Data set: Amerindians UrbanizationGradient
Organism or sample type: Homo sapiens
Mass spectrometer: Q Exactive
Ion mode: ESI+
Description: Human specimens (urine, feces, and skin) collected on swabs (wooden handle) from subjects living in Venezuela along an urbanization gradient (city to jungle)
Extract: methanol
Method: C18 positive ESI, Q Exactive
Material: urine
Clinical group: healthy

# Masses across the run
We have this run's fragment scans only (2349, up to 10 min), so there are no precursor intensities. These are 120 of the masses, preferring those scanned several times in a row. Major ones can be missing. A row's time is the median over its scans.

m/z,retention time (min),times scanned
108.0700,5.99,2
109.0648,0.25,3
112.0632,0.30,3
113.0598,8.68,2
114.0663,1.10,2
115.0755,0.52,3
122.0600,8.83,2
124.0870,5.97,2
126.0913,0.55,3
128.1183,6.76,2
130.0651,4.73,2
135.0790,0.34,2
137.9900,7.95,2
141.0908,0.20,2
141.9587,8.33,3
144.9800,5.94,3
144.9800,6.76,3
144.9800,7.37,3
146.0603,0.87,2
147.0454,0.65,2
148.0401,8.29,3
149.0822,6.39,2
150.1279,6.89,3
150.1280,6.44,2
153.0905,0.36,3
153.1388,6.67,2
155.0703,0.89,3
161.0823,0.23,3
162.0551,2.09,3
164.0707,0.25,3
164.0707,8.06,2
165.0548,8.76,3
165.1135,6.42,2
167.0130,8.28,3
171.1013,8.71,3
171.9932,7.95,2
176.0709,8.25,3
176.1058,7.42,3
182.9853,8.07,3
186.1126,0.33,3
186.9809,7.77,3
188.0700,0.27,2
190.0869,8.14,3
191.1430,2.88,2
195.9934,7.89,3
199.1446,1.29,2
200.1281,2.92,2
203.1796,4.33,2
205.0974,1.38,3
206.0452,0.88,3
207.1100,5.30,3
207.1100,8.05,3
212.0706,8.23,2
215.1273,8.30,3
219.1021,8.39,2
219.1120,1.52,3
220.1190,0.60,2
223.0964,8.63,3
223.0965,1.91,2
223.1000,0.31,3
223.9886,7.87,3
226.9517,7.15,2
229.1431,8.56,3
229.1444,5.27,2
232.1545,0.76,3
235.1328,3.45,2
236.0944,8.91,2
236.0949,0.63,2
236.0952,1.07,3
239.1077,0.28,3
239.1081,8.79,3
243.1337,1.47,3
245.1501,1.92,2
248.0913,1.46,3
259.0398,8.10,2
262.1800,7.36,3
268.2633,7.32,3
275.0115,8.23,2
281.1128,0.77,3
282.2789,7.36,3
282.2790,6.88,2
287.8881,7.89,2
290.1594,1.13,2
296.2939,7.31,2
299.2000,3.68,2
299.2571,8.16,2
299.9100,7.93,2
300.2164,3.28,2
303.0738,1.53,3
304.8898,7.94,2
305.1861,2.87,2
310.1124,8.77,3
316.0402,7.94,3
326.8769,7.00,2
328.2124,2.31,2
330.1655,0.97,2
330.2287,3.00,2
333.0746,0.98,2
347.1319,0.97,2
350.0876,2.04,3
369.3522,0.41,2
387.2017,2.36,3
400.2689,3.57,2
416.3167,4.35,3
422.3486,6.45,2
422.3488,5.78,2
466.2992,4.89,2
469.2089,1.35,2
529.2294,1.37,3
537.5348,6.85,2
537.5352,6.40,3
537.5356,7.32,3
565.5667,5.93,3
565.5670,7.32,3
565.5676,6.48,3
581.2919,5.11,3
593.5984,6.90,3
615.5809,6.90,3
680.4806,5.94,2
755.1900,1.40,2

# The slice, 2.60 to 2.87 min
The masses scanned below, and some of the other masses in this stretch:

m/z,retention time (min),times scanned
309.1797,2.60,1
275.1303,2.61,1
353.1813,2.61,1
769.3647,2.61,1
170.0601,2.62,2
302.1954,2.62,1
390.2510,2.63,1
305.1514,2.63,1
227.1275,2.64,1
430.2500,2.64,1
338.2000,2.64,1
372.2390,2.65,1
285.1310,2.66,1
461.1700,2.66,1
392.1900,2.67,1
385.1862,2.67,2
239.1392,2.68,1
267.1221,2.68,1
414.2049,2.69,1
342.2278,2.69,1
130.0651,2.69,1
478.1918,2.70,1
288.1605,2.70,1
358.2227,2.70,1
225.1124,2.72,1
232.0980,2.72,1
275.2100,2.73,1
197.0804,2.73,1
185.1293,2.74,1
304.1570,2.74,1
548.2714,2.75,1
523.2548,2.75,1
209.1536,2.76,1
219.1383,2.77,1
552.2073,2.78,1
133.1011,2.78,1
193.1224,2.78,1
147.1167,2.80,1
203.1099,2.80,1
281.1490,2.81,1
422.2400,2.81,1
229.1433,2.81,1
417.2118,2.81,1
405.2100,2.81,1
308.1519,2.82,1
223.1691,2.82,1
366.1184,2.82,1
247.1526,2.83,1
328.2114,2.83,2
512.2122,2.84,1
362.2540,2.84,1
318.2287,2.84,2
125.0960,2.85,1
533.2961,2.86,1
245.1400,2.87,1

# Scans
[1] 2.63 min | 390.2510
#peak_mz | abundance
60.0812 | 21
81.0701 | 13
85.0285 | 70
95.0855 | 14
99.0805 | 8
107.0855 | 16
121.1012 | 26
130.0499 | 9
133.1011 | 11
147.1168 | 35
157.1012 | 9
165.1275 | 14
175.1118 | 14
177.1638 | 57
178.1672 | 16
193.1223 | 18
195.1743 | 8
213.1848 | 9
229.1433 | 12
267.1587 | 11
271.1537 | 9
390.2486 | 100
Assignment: Fragments: 193.1223 C12H17O2+, 177.1638 C13H21+, 147.1168 C11H15+, 121.1012 C9H13+, 107.0855 C8H11+, 85.0285 C4H5O2+. Tentative composition C19H36NO7+. Estimated probability 0.56.

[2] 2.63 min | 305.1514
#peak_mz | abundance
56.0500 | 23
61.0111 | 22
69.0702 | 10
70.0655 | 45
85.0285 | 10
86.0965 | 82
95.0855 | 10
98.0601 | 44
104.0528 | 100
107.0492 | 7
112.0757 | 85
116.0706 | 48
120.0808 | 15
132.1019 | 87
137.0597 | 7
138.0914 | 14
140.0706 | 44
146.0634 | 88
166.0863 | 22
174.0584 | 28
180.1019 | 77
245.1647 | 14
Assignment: By mass alone: 132.1019 C6H14NO2+, 116.0706 C5H10NO2+, 112.0757 C6H10NO+, 86.0965 C5H12N+, 70.0655 C4H8N+. Often a marker: 86.0965 (leucine or isoleucine immonium), 70.0655 (proline immonium); isomers are possible. Tentative formulas, best first: C13H25N2O4S+, score 0.12.

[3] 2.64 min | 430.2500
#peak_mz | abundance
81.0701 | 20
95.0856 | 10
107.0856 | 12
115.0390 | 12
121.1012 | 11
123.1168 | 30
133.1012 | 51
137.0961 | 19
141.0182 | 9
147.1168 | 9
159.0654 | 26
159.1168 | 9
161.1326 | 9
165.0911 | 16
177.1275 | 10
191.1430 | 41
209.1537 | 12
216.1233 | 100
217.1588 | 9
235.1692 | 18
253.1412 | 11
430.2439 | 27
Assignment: By mass alone: 137.0961 C9H13O+, 133.1012 C10H13+, 123.1168 C9H15+, 107.0856 C8H11+, 81.0701 C6H9+.

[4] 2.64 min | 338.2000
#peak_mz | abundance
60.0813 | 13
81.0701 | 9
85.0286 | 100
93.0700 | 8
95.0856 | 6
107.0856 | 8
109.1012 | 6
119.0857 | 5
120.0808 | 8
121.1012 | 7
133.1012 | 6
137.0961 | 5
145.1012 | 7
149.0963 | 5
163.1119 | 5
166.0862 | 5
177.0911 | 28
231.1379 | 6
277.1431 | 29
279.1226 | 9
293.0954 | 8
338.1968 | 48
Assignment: By mass alone: 120.0808 C8H10N+, 93.0700 C7H9+, 85.0286 C4H5O2+, 81.0701 C6H9+, 60.0813 C3H10N+. Often a marker: 85.0286 (the acylcarnitine marker); isomers are possible. Tentative formulas, best first: C15H32NO5S+, score 0.28.

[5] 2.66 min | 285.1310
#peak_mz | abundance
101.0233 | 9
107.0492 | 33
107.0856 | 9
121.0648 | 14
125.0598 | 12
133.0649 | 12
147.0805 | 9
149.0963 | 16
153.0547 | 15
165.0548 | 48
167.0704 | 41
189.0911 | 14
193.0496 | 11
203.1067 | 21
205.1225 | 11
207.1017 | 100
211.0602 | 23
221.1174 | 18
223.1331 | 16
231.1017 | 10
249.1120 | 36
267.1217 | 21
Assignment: Losses from the precursor: H2O to 267.1217. Tentatively the lipid MG 9:1;O2 (C12H22O6, [M+Na]+). This ion alone may not settle the call. Estimated probability 0.65.

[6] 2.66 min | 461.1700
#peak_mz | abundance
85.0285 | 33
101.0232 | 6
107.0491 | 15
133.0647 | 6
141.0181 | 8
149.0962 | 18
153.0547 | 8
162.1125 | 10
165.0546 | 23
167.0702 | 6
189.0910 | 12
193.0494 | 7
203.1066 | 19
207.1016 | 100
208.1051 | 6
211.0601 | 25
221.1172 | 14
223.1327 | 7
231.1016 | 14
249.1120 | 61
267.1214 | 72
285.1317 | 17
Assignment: By mass alone: 162.1125 C7H16NO3+, 153.0547 C8H9O3+, 149.0962 C10H13O+, 107.0491 C7H7O+, 85.0285 C4H5O2+.

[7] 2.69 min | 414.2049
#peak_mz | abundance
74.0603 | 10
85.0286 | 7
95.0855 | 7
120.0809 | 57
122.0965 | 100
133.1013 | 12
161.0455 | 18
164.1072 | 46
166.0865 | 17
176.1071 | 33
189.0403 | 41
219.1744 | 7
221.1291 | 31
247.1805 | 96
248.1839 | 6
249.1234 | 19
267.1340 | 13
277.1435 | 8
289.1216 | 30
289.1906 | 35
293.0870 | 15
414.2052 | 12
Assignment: By mass alone: 164.1072 C10H14NO+, 133.1013 C10H13+, 122.0965 C8H12N+, 120.0809 C8H10N+, 74.0603 C3H8NO+. Often a marker: 120.0809 (phenylalanine immonium); isomers are possible.

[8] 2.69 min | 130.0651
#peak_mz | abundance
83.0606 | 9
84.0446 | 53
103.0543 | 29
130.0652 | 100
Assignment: Losses from the precursor: HCN to 103.0543. The ion is C9H8N+. This scan alone may not settle the call.

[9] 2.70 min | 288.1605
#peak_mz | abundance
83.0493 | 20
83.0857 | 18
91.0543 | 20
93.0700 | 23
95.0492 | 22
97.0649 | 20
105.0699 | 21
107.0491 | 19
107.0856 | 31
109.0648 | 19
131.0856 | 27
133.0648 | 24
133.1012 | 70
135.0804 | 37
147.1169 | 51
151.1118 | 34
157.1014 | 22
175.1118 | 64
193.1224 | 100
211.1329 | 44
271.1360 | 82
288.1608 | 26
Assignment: By mass alone: 151.1118 C10H15O+, 147.1169 C11H15+, 135.0804 C9H11O+, 133.1012 C10H13+, 107.0856 C8H11+.

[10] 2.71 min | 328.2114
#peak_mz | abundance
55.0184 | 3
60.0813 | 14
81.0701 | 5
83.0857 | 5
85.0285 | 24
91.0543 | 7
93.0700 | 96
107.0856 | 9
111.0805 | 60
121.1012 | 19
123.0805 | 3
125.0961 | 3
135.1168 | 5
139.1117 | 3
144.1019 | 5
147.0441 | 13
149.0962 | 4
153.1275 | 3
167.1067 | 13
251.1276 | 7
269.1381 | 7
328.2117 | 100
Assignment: Peaks explained: 111.0805 C7H11O+, 93.0700 C7H9+. Tentative composition C17H30NO5+. Estimated probability 0.70.

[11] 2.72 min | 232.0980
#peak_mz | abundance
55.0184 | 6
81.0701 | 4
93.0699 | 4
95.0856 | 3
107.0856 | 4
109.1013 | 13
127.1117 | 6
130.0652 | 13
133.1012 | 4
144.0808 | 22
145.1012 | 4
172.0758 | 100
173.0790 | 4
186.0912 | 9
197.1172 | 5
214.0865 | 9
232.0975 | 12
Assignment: Tentative composition C13H14NO3+. The call may need more than this one scan. Estimated probability 0.62.
Possible structures for C13H13NO3 [M+H]+ (probability):
  2-(1,3,4,9-tetrahydropyrano[3,4-b]indol-1-yl)acetic acid, O=C(O)CC1OCCc2c1[nH]c1ccccc21 (0.22)
  1,3,4,9-tetrahydropyrano[3,4-b]indol-1-yl acetate, CC(=O)OC1OCCc2c1[nH]c1ccccc21 (0.06)
  something else (0.72)

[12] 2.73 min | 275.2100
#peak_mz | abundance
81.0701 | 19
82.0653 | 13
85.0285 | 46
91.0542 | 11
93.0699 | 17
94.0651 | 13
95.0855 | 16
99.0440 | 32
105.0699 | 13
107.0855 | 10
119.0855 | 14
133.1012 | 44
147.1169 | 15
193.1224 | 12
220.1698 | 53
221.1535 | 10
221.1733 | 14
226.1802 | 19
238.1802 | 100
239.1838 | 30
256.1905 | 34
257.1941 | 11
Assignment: By mass alone: 147.1169 C11H15+, 133.1012 C10H13+, 95.0855 C7H11+, 93.0699 C7H9+, 81.0701 C6H9+.

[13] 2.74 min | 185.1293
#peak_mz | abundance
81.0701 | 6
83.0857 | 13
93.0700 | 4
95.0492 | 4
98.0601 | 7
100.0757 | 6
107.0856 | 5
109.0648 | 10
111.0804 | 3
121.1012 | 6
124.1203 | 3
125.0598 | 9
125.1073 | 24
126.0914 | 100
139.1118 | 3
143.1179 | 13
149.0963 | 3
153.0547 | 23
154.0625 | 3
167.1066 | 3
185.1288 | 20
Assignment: Losses from the precursor: C2H2O to 143.1179, C2H4O2 to 125.1073. Assigned ions: 143.1179 C7H15N2O+, 126.0914 C7H12NO+, 125.1073 C7H13N2+, 125.0598 C7H9O2+, 109.0648 C7H9O+, 83.0857 C6H11+. C9H17N2O2+; most likely C9H16N2O2 as [M+H]+. No structure assigned. Estimated probability 0.80.
Possible structures for C9H16N2O2 [M+H]+ (probability):
  N-[3-(2-oxopyrrolidin-1-yl)propyl]acetamide, CC(=O)NCCCN1CCCC1=O (0.35)
  something else (0.65)

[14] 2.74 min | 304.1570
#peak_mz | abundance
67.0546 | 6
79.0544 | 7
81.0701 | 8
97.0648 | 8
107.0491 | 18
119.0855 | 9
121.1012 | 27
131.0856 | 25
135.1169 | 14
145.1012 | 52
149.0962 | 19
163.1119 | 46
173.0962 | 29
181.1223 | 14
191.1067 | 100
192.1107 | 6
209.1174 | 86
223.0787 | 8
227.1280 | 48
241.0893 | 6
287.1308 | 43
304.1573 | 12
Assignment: Losses from the precursor: NH3 to 287.1308. Tentative composition C14H26NO4S+. This scan alone may not settle the call. Estimated probability 0.89.

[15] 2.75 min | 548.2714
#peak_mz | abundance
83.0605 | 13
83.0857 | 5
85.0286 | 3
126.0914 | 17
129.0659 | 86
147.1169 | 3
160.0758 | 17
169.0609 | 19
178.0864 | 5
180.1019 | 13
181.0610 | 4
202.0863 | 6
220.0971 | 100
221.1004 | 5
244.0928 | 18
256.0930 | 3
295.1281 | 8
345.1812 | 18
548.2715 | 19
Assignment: By mass alone: 169.0609 C7H9N2O3+, 129.0659 C5H9N2O2+, 126.0914 C7H12NO+, 83.0857 C6H11+, 83.0605 C4H7N2+. Tentative formulas, best first: C26H38N5O8+, score 0.10.

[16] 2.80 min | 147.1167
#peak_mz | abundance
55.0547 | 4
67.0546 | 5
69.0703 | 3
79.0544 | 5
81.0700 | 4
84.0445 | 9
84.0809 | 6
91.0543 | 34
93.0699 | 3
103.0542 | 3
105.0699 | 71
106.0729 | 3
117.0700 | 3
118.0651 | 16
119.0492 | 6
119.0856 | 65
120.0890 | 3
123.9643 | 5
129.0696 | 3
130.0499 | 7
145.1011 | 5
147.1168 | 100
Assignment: Assigned product ions: 119.0856 C9H11+, 105.0699 C8H9+, 91.0543 C7H7+. The ion is C11H15+. May be an in-source fragment. Estimated probability 1.00.

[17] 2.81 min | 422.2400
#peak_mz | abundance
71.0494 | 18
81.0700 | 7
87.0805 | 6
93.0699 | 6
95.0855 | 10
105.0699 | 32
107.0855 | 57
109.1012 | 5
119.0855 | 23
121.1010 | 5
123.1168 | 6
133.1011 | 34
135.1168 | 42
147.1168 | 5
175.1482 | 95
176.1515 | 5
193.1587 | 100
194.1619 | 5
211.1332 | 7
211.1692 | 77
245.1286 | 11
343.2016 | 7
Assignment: By mass alone: 135.1168 C10H15+, 133.1011 C10H13+, 119.0855 C9H11+, 107.0855 C8H11+, 105.0699 C8H9+. Tentative formulas, best first: C19H36NO9+, score 0.13.

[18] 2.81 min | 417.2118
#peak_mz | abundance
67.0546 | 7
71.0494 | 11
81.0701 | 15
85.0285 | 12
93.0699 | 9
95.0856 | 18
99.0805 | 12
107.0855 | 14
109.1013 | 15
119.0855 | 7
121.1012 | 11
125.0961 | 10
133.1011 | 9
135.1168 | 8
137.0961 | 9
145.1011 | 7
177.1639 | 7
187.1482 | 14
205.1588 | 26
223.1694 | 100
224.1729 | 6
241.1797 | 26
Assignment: Losses from the precursor: C6H8O6 to 241.1797. Fragment formulas: 241.1797 C14H25O3+, 223.1694 C14H23O2+, 205.1588 C14H21O+, 95.0856 C7H11+. C20H33O9+; most likely C20H32O9 as [M+H]+. No structure assigned. Estimated probability 0.73.

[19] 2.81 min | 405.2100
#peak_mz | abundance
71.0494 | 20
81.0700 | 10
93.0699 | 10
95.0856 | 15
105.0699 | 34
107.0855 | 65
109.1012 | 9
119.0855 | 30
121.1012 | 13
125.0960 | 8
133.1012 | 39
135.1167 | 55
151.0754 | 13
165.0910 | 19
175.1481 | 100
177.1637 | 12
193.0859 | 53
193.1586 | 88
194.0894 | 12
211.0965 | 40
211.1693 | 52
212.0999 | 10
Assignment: By mass alone: 135.1167 C10H15+, 133.1012 C10H13+, 119.0855 C9H11+, 107.0855 C8H11+, 105.0699 C8H9+. Tentative formulas, best first: C19H33O9+, score 0.21; C23H33O4S+, score 0.15.

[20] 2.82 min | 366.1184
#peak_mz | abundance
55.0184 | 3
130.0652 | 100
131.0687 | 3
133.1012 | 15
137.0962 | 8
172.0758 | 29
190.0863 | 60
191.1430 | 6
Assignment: Fragments: 190.0863 C11H12NO2+, 172.0758 C11H10NO+, 137.0962 C9H13O+, 133.1012 C10H13+, 130.0652 C9H8N+. C17H20NO8+; most likely C17H19NO8 as [M+H]+. No structure assigned. Estimated probability 0.98.
Possible structures for C17H19NO8 [M+H]+ (probability):
  O=C(O)CCc1cn(C2OC(C(=O)O)C(O)C(O)C2O)c2ccccc12 (in silico) (0.12)
  something else (0.88)

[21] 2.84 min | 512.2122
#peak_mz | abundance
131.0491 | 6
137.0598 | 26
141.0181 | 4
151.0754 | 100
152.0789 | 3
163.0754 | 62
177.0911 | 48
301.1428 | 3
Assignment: Assigned product ions: 177.0911 C11H13O2+, 163.0754 C10H11O2+, 151.0754 C9H11O2+. C24H34NO11+; most likely C24H30O11 as [M+NH4]+. No structure assigned. Estimated probability 0.98.

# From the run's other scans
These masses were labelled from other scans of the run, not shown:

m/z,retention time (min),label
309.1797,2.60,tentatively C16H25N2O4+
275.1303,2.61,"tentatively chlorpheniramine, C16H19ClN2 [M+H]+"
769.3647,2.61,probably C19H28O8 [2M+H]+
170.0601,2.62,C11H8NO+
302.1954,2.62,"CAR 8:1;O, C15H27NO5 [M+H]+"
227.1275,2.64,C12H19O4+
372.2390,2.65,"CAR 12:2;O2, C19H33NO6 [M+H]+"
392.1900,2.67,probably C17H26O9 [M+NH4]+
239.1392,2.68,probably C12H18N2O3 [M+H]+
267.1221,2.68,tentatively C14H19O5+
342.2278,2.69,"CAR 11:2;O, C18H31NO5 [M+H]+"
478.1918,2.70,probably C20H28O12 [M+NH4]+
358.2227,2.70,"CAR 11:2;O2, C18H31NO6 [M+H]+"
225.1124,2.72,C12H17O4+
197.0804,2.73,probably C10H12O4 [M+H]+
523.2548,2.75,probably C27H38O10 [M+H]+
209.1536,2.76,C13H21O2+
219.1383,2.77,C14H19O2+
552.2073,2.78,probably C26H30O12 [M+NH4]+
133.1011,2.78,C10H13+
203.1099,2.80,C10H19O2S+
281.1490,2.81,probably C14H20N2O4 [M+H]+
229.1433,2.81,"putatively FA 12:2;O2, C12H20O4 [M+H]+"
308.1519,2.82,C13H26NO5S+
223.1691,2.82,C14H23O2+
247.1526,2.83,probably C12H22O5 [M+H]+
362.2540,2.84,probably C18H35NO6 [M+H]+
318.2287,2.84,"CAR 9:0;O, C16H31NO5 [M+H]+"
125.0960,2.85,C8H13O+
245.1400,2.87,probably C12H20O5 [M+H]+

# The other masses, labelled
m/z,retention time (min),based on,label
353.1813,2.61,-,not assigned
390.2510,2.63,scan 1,tentatively C19H36NO7+
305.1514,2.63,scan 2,not assigned
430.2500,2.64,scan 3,not assigned
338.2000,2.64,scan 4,not assigned
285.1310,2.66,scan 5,"tentatively MG 9:1;O2, C12H22O6 [M+Na]+"
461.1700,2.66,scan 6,not assigned
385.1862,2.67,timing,probably [M+H]+ of the molecule that gives 769.3647 (C19H28O8)
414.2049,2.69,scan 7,not assigned
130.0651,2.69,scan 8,probably C9H8N+
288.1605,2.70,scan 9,not assigned
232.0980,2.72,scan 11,tentatively C13H14NO3+
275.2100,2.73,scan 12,not assigned
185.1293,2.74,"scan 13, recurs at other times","probably C9H16N2O2 [M+H]+ (perhaps background, or a peak's tail)"
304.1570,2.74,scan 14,tentatively C14H26NO4S+
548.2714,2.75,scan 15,not assigned
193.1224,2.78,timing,probably [M+H-2H2O]+ of the molecule that gives 229.1433 (putatively FA 12:2;O2)
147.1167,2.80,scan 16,C11H15+
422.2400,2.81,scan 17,not assigned
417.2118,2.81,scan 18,probably C20H32O9 [M+H]+
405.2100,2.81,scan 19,not assigned
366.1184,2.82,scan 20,probably C17H19NO8 [M+H]+
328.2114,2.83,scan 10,tentatively C17H30NO5+
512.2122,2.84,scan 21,probably C24H30O11 [M+NH4]+
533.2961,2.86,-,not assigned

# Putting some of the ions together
- At 2.61 min, 2 masses probably come from one molecule, C19H28O8: 769.3647 [2M+H]+ and 385.1862 [M+H]+.
- At 2.81 min, 2 masses probably come from one molecule, putatively FA 12:2;O2 (C12H20O4): 229.1433 [M+H]+ and 193.1224 [M+H-2H2O]+.